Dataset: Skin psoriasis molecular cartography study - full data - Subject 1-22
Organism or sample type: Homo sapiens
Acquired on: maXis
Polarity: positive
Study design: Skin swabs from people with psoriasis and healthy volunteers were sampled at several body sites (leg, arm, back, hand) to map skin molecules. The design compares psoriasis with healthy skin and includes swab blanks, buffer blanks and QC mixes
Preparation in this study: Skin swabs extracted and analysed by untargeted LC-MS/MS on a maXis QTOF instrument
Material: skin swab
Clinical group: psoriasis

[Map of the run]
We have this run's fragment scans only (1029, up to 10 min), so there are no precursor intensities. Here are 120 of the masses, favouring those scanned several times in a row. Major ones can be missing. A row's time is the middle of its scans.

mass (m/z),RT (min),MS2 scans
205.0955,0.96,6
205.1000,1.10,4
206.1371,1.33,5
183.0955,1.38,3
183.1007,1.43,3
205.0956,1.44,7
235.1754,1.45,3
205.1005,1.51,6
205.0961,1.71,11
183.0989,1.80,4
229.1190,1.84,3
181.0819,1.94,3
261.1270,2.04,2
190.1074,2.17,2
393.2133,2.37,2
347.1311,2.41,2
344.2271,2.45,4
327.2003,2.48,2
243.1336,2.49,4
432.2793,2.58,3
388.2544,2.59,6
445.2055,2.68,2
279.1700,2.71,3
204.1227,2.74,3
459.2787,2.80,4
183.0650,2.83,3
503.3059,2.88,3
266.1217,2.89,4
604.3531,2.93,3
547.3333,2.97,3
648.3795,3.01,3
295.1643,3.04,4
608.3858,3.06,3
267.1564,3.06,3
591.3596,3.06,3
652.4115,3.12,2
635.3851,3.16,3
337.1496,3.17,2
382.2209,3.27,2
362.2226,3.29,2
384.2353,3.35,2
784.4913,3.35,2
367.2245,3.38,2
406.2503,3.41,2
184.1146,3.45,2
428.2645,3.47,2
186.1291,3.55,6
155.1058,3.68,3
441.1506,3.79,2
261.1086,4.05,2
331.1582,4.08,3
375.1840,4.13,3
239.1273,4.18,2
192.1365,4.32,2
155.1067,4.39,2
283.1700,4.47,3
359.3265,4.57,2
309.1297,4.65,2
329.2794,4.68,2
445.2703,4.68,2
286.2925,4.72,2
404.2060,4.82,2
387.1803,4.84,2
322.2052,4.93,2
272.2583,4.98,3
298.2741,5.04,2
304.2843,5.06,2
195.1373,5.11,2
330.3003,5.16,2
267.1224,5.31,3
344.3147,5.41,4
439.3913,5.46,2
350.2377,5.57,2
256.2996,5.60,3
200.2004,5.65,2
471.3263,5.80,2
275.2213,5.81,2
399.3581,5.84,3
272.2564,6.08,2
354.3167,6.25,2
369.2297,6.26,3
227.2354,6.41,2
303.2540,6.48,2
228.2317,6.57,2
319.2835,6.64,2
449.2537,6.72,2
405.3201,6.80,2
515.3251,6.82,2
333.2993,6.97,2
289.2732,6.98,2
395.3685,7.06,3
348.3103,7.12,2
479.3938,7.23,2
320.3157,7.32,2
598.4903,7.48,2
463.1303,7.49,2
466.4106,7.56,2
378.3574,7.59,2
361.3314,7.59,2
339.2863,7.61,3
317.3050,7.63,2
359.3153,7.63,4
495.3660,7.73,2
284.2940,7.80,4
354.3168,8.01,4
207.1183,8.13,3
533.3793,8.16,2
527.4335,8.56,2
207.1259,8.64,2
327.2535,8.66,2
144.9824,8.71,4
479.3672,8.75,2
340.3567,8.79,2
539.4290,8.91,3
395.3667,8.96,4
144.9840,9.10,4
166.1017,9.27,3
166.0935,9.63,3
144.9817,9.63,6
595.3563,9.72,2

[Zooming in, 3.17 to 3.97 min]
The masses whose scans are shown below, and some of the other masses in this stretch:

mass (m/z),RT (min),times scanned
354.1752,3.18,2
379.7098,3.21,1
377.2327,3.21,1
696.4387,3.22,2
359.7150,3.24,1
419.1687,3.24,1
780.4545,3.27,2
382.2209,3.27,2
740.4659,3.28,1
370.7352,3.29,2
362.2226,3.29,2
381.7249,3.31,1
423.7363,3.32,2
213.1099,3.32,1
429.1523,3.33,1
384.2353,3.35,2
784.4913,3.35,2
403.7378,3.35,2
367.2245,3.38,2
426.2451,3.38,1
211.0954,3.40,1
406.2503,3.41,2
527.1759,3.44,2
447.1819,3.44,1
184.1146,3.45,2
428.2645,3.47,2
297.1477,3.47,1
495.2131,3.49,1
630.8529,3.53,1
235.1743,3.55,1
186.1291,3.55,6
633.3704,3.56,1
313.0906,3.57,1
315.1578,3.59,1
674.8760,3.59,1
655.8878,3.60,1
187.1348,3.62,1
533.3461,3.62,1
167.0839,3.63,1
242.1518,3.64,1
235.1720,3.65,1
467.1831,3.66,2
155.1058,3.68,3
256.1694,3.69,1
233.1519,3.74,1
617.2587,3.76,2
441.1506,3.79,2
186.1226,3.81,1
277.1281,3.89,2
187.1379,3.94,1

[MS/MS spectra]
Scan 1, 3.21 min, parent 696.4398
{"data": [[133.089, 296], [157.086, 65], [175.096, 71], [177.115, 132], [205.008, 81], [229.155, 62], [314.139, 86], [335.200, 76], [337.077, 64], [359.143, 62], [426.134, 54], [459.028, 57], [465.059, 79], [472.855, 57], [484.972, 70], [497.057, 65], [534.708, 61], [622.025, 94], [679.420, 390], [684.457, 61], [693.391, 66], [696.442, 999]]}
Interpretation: Best ion formula, uncertain: C30H66NO16+. A better scan would help confirm this.

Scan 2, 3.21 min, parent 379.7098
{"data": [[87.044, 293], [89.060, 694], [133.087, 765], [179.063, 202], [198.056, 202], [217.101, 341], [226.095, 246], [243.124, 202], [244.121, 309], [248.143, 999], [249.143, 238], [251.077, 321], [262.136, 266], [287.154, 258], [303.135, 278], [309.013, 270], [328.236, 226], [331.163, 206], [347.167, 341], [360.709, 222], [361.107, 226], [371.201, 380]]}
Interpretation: By mass alone: 89.060 C4H9O2+, 87.044 C4H7O2+. No confident formula. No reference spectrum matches.

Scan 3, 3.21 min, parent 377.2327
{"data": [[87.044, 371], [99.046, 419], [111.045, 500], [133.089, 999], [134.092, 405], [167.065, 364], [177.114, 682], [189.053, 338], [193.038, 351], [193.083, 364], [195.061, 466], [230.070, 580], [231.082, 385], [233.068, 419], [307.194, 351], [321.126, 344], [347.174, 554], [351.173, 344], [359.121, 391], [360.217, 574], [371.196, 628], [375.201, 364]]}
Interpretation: By mass alone: 87.044 C4H7O2+. No confident formula. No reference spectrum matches.

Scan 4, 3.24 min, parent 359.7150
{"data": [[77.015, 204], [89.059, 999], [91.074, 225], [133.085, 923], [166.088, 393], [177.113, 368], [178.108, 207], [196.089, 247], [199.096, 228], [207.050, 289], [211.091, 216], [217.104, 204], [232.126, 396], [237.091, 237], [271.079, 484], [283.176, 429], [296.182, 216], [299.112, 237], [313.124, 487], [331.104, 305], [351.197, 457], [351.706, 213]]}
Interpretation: By mass alone: 91.074 C4H11O2+, 89.059 C4H9O2+. No confident formula. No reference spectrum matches.

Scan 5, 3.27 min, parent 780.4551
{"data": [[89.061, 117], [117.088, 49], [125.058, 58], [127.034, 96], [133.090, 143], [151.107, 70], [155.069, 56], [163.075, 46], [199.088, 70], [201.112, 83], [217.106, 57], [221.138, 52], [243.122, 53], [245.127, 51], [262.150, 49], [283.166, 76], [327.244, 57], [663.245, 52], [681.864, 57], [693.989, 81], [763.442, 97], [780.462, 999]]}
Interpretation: By mass alone: 151.107 C5H15N2O3+. No confident formula. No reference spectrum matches.

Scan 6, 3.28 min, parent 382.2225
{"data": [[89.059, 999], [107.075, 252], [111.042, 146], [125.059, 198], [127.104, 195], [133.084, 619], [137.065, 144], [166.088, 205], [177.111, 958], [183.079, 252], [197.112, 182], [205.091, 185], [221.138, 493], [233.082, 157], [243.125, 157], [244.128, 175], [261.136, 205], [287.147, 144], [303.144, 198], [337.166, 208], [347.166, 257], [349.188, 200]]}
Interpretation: Best ion formula, uncertain: C20H32NO6+. A better scan would help confirm this.

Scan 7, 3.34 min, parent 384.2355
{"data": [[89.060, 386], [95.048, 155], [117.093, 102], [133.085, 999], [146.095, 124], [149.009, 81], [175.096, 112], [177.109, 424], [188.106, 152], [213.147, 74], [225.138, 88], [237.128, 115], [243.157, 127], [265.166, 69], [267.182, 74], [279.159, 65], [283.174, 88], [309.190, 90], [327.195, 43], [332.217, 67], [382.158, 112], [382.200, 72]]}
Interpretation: Best ion formula, uncertain: C20H34NO6+. A better scan would help confirm this. Estimated probability 0.75.
Annotated peaks:
  89.060 = C4H9O2+
  95.048 = C6H7O+
  133.085 = C6H13O3+
  146.095 = C10H12N+
  149.009 = C4H5O6+
  175.096 = C8H15O4+
  188.106 = C12H14NO+
  213.147 = C12H21O3+
  237.128 = C17H17O+
  243.157 = C13H23O4+
  265.166 = C12H25O6+
  267.182 = C12H27O6+
  279.159 = C16H23O4+

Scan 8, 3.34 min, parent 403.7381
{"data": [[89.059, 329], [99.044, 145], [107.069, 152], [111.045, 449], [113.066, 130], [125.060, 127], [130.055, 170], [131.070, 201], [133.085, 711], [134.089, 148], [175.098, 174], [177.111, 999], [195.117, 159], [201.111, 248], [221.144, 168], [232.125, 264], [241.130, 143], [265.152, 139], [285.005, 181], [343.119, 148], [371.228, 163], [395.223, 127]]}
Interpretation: By mass alone: 125.060 C7H9O2+, 111.045 C6H7O2+, 107.069 C4H11O3+, 89.059 C4H9O2+. No confident formula. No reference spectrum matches.

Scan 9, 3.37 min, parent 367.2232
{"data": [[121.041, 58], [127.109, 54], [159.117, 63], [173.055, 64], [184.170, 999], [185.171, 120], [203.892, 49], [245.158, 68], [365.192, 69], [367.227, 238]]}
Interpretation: By mass alone: 173.055 C6H9N2O4+, 159.117 C12H15+. No confident formula. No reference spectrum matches.

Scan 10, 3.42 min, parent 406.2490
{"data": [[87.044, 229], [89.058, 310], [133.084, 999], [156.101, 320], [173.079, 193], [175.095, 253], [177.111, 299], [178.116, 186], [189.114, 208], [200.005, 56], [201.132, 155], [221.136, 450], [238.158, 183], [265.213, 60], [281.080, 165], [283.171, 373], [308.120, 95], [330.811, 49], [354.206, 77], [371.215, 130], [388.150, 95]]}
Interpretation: By mass alone: 89.058 C4H9O2+, 87.044 C4H7O2+. No confident formula. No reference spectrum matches.

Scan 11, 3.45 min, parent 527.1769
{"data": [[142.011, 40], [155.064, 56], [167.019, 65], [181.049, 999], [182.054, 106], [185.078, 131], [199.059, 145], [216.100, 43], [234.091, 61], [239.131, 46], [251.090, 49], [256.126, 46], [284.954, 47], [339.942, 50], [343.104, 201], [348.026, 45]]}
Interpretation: Best ion formula, uncertain: C24H31O13+. Estimated probability 0.83.
Annotated peaks:
  167.019 = C4H7O7+
  181.049 = C9H9O4+
  199.059 = C9H11O5+
  251.090 = C13H15O5+
  343.104 = C15H19O9+
Candidates for C24H30O13 [M+H]+, with the chance of each:
  COc1cc(C(=O)OCC2OC(Oc3cc(OC)c(OC)c(OC)c3)C(O)C(O)C2O)cc(OC)c1O: 0.14
  other: 0.86

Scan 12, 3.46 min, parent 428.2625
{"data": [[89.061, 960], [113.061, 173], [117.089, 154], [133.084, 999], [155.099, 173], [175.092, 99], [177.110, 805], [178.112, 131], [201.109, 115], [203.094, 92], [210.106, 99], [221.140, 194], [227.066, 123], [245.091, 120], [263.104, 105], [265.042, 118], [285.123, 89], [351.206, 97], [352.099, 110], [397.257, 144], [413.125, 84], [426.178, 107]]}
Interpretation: Best ion formula, uncertain: C22H38NO7+. A better scan would help confirm this. Much of the strong signal is not assigned to this ion.

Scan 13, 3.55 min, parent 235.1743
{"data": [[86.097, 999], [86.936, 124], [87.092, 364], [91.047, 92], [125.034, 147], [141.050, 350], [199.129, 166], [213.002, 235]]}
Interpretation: No confident formula. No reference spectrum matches.

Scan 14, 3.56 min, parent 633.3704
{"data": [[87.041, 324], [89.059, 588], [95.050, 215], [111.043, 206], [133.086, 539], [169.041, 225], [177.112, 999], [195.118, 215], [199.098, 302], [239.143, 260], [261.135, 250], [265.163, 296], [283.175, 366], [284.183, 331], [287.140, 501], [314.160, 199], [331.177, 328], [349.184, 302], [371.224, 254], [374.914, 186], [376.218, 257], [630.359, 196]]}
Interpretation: By mass alone: 95.050 C6H7O+, 89.059 C4H9O2+. No confident formula. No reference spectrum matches.

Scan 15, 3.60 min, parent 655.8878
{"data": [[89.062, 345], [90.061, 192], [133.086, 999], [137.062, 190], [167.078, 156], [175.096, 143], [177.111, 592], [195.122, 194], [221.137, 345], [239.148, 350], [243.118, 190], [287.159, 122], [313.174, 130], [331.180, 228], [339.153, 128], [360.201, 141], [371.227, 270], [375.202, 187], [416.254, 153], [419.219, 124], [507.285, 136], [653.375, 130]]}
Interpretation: No confident formula. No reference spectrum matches.

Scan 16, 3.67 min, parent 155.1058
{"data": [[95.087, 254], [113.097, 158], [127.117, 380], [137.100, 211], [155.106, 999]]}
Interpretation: Likely formula C9H14O2 ([M+H]+, ion C9H15O2+).

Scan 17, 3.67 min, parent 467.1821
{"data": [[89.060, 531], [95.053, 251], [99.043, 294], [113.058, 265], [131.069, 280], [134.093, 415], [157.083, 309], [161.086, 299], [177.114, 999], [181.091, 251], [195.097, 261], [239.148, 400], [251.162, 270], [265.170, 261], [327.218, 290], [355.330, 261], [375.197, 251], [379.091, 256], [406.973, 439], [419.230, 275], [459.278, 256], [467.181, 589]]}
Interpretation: By mass alone: 89.060 C4H9O2+. No confident formula. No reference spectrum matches.

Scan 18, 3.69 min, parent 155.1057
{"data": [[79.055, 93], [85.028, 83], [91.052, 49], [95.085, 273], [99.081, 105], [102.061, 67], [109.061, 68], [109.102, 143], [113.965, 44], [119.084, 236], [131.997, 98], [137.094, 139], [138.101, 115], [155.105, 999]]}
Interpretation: Precursor loses H2O to 137.094, 2 H2O to 119.084, C2H4O2 to 95.085. Candidate ion formulas, none certain: C9H15O2+, score 0.89. Assuming C9H15O2+: assigned product ions: 119.084 C9H11+, 109.102 C8H13+, 99.081 C6H11O+, 95.085 C7H11+, 85.028 C4H5O2+, 79.055 C6H7+. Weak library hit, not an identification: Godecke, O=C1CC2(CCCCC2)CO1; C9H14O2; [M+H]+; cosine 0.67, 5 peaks.

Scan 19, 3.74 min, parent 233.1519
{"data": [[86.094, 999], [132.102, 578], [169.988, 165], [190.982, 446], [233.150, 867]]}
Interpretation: Best ion formula, uncertain: C13H22NaO2+. Another ion of the same compound would help confirm this.

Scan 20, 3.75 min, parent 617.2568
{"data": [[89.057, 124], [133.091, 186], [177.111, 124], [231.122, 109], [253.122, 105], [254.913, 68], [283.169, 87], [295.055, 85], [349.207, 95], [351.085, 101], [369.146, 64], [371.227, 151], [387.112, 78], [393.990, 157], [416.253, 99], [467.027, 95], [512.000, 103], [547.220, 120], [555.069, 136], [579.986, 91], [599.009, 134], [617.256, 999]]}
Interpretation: Best ion formula, uncertain: C30H42NaO12+. A better scan would help confirm this.

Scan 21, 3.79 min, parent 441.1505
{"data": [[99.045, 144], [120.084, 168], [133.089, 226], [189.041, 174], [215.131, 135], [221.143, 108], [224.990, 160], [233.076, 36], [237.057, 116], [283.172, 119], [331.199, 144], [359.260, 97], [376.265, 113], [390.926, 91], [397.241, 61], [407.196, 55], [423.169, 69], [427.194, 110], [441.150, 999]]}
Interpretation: Best ion formula, uncertain: C22H26NaO8+. A better scan would help confirm this.

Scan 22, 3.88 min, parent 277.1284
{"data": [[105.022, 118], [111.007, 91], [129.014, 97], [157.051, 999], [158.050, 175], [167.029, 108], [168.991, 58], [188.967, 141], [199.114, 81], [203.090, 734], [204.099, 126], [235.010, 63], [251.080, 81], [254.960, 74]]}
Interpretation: Ion formula C12H21O7+; adduct and structure open. A better scan would help confirm this.

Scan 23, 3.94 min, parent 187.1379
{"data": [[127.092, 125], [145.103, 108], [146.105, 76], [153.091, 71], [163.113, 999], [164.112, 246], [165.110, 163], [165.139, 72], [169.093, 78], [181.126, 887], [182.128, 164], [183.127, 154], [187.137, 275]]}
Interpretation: No confident formula. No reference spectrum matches.

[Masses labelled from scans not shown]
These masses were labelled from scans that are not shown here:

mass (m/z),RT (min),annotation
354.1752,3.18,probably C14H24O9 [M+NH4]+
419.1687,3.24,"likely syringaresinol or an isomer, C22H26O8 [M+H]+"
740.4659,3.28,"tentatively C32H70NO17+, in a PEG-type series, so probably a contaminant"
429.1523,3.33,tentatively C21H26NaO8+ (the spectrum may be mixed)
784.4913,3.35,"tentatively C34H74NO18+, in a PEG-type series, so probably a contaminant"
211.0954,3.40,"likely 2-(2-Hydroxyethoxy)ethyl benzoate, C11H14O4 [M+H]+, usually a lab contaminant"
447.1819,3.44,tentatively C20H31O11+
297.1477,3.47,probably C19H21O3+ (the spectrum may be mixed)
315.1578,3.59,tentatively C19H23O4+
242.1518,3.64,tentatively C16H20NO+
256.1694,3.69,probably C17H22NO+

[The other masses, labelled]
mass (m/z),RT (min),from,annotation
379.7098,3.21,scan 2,unlabelled
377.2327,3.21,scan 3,unlabelled
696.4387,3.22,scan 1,"tentatively C30H66NO16+, in a PEG-type series, so probably a contaminant"
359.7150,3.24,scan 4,unlabelled
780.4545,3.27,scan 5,unlabelled
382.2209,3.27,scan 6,tentatively C20H32NO6+
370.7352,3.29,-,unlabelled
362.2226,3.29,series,"likely a PEG-type polymer or detergent, one of a series 44.026 Da apart in neutral mass"
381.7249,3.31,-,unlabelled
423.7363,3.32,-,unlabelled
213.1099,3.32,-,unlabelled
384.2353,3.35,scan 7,"tentatively C20H34NO6+, in a PEG-type series, so probably a contaminant"
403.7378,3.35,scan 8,unlabelled
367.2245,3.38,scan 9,unlabelled
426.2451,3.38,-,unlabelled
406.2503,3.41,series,"likely a PEG-type polymer or detergent, one of a series 44.026 Da apart in neutral mass"
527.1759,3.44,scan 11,tentatively C24H31O13+
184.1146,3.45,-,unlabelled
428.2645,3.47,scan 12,"tentatively C22H38NO7+ (the spectrum may be mixed), in a PEG-type series, so probably a contaminant"
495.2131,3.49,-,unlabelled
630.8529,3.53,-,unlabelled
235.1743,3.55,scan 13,unlabelled
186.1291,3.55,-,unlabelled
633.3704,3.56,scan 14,unlabelled
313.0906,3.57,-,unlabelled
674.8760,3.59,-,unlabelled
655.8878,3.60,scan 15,unlabelled
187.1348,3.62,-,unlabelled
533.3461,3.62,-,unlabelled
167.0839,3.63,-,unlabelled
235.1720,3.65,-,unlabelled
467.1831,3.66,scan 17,unlabelled
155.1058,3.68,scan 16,probably C9H14O2 [M+H]+
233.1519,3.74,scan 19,tentatively C13H22NaO2+
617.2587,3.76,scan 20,tentatively C30H42NaO12+
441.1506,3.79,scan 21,tentatively C22H26NaO8+
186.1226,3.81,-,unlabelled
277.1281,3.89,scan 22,probably C12H21O7+
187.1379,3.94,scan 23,unlabelled